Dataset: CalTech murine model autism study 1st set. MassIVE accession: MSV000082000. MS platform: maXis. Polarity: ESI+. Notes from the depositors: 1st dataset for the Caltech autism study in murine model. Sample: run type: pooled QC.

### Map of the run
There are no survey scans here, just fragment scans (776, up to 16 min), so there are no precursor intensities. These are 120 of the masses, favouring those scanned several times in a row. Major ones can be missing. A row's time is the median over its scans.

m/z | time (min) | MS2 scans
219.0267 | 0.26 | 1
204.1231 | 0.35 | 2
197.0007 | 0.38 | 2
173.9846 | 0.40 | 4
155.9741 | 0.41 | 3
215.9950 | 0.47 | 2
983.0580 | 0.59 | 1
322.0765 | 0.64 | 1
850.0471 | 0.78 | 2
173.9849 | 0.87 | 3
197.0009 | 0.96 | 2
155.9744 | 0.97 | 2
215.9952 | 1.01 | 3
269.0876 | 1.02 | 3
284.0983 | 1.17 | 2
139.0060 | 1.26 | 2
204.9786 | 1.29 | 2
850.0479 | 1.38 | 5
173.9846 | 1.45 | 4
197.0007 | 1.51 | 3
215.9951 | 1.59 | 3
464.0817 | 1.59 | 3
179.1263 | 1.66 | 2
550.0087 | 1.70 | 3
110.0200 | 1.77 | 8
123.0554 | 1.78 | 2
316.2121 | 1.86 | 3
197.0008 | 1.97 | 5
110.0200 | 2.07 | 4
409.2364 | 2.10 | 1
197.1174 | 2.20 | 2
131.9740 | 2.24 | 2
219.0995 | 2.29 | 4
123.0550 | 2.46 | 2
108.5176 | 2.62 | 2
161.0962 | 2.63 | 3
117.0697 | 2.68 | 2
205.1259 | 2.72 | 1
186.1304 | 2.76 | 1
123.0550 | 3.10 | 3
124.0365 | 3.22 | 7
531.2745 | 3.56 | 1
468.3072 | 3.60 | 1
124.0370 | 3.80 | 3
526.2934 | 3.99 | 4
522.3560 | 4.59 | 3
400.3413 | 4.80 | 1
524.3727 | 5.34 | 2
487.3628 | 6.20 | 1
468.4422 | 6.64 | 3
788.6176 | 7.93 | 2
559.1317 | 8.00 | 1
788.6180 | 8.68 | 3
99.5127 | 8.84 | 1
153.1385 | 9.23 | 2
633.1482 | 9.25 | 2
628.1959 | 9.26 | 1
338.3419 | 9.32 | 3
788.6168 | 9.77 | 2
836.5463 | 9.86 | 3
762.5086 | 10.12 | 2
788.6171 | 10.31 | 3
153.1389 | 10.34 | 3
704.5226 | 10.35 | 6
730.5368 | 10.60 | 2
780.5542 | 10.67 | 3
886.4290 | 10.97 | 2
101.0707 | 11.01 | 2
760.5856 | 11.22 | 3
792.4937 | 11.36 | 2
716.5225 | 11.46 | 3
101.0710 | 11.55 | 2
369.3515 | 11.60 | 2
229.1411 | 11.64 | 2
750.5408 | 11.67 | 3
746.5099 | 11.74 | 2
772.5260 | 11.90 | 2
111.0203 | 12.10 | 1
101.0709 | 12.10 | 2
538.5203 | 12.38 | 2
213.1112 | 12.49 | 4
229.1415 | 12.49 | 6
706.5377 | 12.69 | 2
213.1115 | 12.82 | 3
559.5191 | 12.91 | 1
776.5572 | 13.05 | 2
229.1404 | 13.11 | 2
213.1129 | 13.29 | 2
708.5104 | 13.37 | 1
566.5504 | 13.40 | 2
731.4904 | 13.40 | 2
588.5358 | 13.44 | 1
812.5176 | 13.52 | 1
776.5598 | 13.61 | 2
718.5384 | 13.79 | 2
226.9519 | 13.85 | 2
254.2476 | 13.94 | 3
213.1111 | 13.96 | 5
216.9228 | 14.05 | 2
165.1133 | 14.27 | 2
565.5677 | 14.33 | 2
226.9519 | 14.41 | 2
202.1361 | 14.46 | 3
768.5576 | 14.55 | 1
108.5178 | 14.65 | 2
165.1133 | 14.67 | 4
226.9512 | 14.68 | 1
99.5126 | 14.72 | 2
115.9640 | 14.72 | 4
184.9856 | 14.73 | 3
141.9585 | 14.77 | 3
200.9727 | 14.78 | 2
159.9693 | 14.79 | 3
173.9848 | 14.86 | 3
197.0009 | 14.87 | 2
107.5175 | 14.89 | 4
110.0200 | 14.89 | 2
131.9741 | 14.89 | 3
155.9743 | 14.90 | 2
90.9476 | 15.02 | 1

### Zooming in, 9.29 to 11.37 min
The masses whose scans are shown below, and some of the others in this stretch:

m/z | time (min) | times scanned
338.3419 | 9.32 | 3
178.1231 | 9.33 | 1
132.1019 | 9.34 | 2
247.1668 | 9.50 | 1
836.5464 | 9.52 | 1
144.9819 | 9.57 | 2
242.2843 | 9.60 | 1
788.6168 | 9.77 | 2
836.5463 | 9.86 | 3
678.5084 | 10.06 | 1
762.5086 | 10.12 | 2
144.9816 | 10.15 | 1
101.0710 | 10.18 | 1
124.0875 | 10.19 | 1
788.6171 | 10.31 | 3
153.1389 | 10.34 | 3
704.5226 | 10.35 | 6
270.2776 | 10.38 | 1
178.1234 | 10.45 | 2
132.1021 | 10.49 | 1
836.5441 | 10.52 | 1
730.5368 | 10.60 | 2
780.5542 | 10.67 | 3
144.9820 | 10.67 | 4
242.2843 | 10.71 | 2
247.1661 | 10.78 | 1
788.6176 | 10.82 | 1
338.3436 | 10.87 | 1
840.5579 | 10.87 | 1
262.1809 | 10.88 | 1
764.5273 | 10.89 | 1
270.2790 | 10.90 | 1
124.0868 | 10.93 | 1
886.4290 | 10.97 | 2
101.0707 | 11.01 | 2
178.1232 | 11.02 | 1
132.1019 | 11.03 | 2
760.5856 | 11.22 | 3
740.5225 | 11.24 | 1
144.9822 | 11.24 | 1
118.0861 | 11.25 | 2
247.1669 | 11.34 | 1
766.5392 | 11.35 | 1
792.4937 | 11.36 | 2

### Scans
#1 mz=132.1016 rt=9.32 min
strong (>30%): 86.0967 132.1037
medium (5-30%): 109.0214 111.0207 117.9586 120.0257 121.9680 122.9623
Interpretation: Precursor loses CH2O2 to 86.0967. Tentative formulas, best first: C6H14NO2+, score 0.38.

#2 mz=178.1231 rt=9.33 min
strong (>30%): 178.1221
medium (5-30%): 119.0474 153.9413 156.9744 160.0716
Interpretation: Tentative composition C11H16NO+. This scan alone may not settle the call.

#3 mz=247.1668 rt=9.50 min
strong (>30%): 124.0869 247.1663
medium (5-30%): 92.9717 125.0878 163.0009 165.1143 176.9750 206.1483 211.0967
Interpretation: Tentative composition C12H19N6+. This scan alone may not settle the call. Estimated probability 0.71.
Fragment ions: m/z 247.1663 C12H19N6+ precursor | m/z 124.0869 C6H10N3+

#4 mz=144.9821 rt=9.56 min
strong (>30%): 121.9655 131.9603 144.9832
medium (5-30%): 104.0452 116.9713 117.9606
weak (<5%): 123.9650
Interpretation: Likely inorganic or metal-containing ion. Estimated probability 0.80.

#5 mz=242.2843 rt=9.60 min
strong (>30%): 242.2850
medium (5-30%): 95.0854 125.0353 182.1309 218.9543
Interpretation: Tentative composition C16H36N+.

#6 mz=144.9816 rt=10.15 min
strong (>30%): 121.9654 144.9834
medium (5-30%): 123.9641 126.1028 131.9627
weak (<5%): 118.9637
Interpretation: Likely inorganic or metal-containing ion. Estimated probability 0.80.

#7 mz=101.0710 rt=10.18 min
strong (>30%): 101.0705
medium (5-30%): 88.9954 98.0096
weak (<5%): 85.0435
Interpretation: C4H9N2O+; most likely C4H8N2O as [M+H]+. No structure assigned.

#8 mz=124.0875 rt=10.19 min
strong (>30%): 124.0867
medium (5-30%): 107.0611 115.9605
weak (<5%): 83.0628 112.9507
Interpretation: Tentative composition C6H10N3+.

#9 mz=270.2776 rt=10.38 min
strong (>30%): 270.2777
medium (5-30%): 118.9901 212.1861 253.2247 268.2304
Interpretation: Tentative composition C17H36NO+. This scan alone may not settle the call.

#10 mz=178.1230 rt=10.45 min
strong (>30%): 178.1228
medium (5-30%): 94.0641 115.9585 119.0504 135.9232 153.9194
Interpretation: Tentative composition C11H16NO+.

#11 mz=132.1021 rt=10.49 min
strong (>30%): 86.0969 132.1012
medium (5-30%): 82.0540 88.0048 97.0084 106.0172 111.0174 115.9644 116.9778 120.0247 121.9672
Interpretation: [M+H]+ of C6H13NO2; a weak lead is Leucine, CC(C)CC(N)C(=O)O or something close to it. Estimated probability 0.61. Likely class: Carboxylic acids and derivatives.
Fragment ions: m/z 132.1012 C6H14NO2+ precursor | m/z 86.0969 C5H12N+ loss of CH2O2

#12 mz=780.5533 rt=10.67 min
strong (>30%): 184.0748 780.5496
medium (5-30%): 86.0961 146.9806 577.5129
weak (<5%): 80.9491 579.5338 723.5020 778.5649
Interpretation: C44H79NO8P+; most likely C44H78NO8P as [M+H]+. No structure assigned. Estimated probability 0.98. Likely class: Glycerophospholipids.
Fragment ions: m/z 780.5496 C44H79NO8P+ precursor | m/z 579.5338 C37H71O4+ | m/z 184.0748 C12H10NO+ | m/z 86.0961 C5H12N+

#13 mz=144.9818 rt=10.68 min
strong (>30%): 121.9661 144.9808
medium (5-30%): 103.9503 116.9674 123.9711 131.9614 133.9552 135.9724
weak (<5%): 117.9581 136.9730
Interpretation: Likely inorganic or metal-containing ion. Estimated probability 0.80.

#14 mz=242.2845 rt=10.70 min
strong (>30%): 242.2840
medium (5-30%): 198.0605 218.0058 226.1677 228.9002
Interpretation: Tentative composition C16H36N+.

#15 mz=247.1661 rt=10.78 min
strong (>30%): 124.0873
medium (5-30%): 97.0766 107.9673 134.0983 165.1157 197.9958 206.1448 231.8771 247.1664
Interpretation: Composition C12H19N6+; not identified further. This scan alone may not settle the call. Estimated probability 0.95.
Fragment ions: m/z 247.1664 C12H19N6+ precursor | m/z 124.0873 C6H10N3+ | m/z 97.0766 C5H9N2+

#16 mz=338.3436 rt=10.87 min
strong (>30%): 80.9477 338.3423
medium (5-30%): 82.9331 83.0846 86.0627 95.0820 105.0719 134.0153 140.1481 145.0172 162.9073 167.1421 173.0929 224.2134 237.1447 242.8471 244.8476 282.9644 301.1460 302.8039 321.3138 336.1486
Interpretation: Tentative composition C22H44NO+. This spectrum alone may not be enough to confirm it. Much of the strong signal is not assigned to this ion.

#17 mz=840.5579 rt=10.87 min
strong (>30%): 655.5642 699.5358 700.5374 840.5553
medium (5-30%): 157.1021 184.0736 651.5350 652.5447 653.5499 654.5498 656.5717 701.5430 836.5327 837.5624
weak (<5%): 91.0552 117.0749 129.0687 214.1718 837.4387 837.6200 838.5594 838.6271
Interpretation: Tentative composition C49H79NO8P+. Estimated probability 0.69. Likely class: Glycerophospholipids. This scan alone may not settle the call.
Fragment ions: m/z 840.5553 C49H79NO8P+ precursor | m/z 699.5358 C47H71O4+ | m/z 656.5717 C46H74NO+ | m/z 655.5642 C43H75O4+ | m/z 653.5499 C43H73O4+ | m/z 129.0687 C10H9+

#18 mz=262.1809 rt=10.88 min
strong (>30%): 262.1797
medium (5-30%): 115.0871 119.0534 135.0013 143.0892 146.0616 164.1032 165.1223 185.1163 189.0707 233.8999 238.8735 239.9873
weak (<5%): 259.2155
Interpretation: Tentative composition C16H24NO2+. This scan alone may not settle the call.

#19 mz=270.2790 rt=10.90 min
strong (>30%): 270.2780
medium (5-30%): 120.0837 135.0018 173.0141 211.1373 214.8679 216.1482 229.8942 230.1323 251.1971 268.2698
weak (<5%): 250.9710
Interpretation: Tentative composition C17H36NO+. This scan alone may not settle the call.

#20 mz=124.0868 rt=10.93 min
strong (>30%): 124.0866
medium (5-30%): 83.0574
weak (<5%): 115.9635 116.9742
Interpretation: Composition C6H10N3+; not identified further. This scan alone may not settle the call.

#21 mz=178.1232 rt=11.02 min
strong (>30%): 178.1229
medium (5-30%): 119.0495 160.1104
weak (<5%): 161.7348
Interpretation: C11H16NO+; most likely C11H15NO as [M+H]+. No structure assigned. This scan alone may not settle the call. Estimated probability 0.83.
Fragment ions: m/z 178.1229 C11H16NO+ precursor | m/z 160.1104 C11H14N+ loss of H2O | m/z 119.0495 C8H7O+ loss of C3H9N

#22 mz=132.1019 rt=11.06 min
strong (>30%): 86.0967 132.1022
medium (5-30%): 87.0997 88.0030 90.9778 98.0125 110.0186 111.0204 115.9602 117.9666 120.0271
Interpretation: C6H14NO2+; most likely C6H13NO2 as [M+H]+. No structure assigned. Estimated probability 0.92. Likely class: Carboxylic acids and derivatives. This scan alone may not settle the call.
Fragment ions: m/z 132.1022 C6H14NO2+ precursor | m/z 86.0967 C5H12N+ loss of CH2O2
Ranked candidates for C6H13NO2 [M+H]+: Leucine, CC(C)CC(N)C(=O)O (0.39) | Isoleucine, CCC(C)C(N)C(=O)O (0.11) | none of these (0.50)

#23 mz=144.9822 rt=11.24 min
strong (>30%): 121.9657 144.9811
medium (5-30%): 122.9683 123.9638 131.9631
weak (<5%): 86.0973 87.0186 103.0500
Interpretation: Likely inorganic or metal-containing ion. Estimated probability 0.80.

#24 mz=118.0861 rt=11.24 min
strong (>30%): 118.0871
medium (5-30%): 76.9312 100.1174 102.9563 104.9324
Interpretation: Composition C5H12NO2+; not identified further.

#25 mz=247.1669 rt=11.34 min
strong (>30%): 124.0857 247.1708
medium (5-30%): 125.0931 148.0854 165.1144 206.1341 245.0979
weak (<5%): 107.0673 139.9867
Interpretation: Tentative composition C12H19N6+. Estimated probability 0.74.
Fragment ions: m/z 148.0854 C8H10N3+ loss of C4H9N3 | m/z 124.0857 C6H10N3+

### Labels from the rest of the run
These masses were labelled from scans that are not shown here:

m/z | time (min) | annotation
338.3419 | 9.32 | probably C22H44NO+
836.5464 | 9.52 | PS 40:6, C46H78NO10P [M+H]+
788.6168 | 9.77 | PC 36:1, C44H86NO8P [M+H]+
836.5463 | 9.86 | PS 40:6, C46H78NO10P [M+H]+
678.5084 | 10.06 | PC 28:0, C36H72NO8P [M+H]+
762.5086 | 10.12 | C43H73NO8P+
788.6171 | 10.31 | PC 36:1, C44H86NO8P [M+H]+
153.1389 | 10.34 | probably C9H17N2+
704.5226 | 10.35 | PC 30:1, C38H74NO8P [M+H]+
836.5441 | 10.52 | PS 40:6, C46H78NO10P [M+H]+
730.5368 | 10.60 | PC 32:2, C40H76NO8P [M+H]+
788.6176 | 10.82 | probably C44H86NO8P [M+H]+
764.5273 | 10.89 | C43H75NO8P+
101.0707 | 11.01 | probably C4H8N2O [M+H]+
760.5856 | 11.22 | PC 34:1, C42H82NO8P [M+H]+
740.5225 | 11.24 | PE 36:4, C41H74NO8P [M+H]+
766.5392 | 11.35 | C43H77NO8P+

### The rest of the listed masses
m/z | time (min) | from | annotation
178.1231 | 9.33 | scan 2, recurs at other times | tentatively C11H16NO+ (perhaps background, or a peak's tail)
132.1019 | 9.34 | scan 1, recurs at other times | not assigned (perhaps background, or a peak's tail)
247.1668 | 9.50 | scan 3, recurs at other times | tentatively C12H19N6+ (perhaps background, or a peak's tail)
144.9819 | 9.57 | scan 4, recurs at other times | probably an inorganic or metal-containing ion (perhaps background, or a peak's tail)
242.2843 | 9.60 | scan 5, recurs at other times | tentatively C16H36N+ (perhaps background, or a peak's tail)
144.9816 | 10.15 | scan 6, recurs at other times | probably an inorganic or metal-containing ion (perhaps background, or a peak's tail)
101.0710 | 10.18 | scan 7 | probably C4H8N2O [M+H]+
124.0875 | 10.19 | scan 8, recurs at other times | tentatively C6H10N3+ (perhaps background, or a peak's tail)
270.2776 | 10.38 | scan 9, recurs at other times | tentatively C17H36NO+ (perhaps background, or a peak's tail)
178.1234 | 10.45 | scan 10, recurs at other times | tentatively C11H16NO+ (perhaps background, or a peak's tail)
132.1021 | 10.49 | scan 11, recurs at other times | tentatively Leucine or an isomer, C6H13NO2 [M+H]+ (perhaps background, or a peak's tail)
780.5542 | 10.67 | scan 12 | probably C44H78NO8P [M+H]+
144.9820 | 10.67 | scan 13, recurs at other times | probably an inorganic or metal-containing ion (perhaps background, or a peak's tail)
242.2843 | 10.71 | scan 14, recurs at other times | tentatively C16H36N+ (perhaps background, or a peak's tail)
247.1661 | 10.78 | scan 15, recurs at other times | probably C12H19N6+ (perhaps background, or a peak's tail)
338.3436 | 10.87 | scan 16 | tentatively C22H44NO+ (the spectrum may be mixed)
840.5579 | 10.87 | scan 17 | tentatively C49H79NO8P+
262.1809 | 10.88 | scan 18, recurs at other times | tentatively C16H24NO2+ (perhaps background, or a peak's tail)
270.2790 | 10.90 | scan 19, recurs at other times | tentatively C17H36NO+ (perhaps background, or a peak's tail)
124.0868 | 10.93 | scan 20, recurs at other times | probably C6H10N3+ (perhaps background, or a peak's tail)
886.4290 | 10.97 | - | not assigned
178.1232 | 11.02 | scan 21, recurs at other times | probably C11H15NO [M+H]+ (perhaps background, or a peak's tail)
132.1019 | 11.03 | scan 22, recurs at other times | probably C6H13NO2 [M+H]+ (perhaps background, or a peak's tail)
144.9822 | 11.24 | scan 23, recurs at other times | probably an inorganic or metal-containing ion (perhaps background, or a peak's tail)
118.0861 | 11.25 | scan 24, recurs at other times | probably C5H12NO2+ (perhaps background, or a peak's tail)
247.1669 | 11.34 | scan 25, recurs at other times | tentatively C12H19N6+ (perhaps background, or a peak's tail)
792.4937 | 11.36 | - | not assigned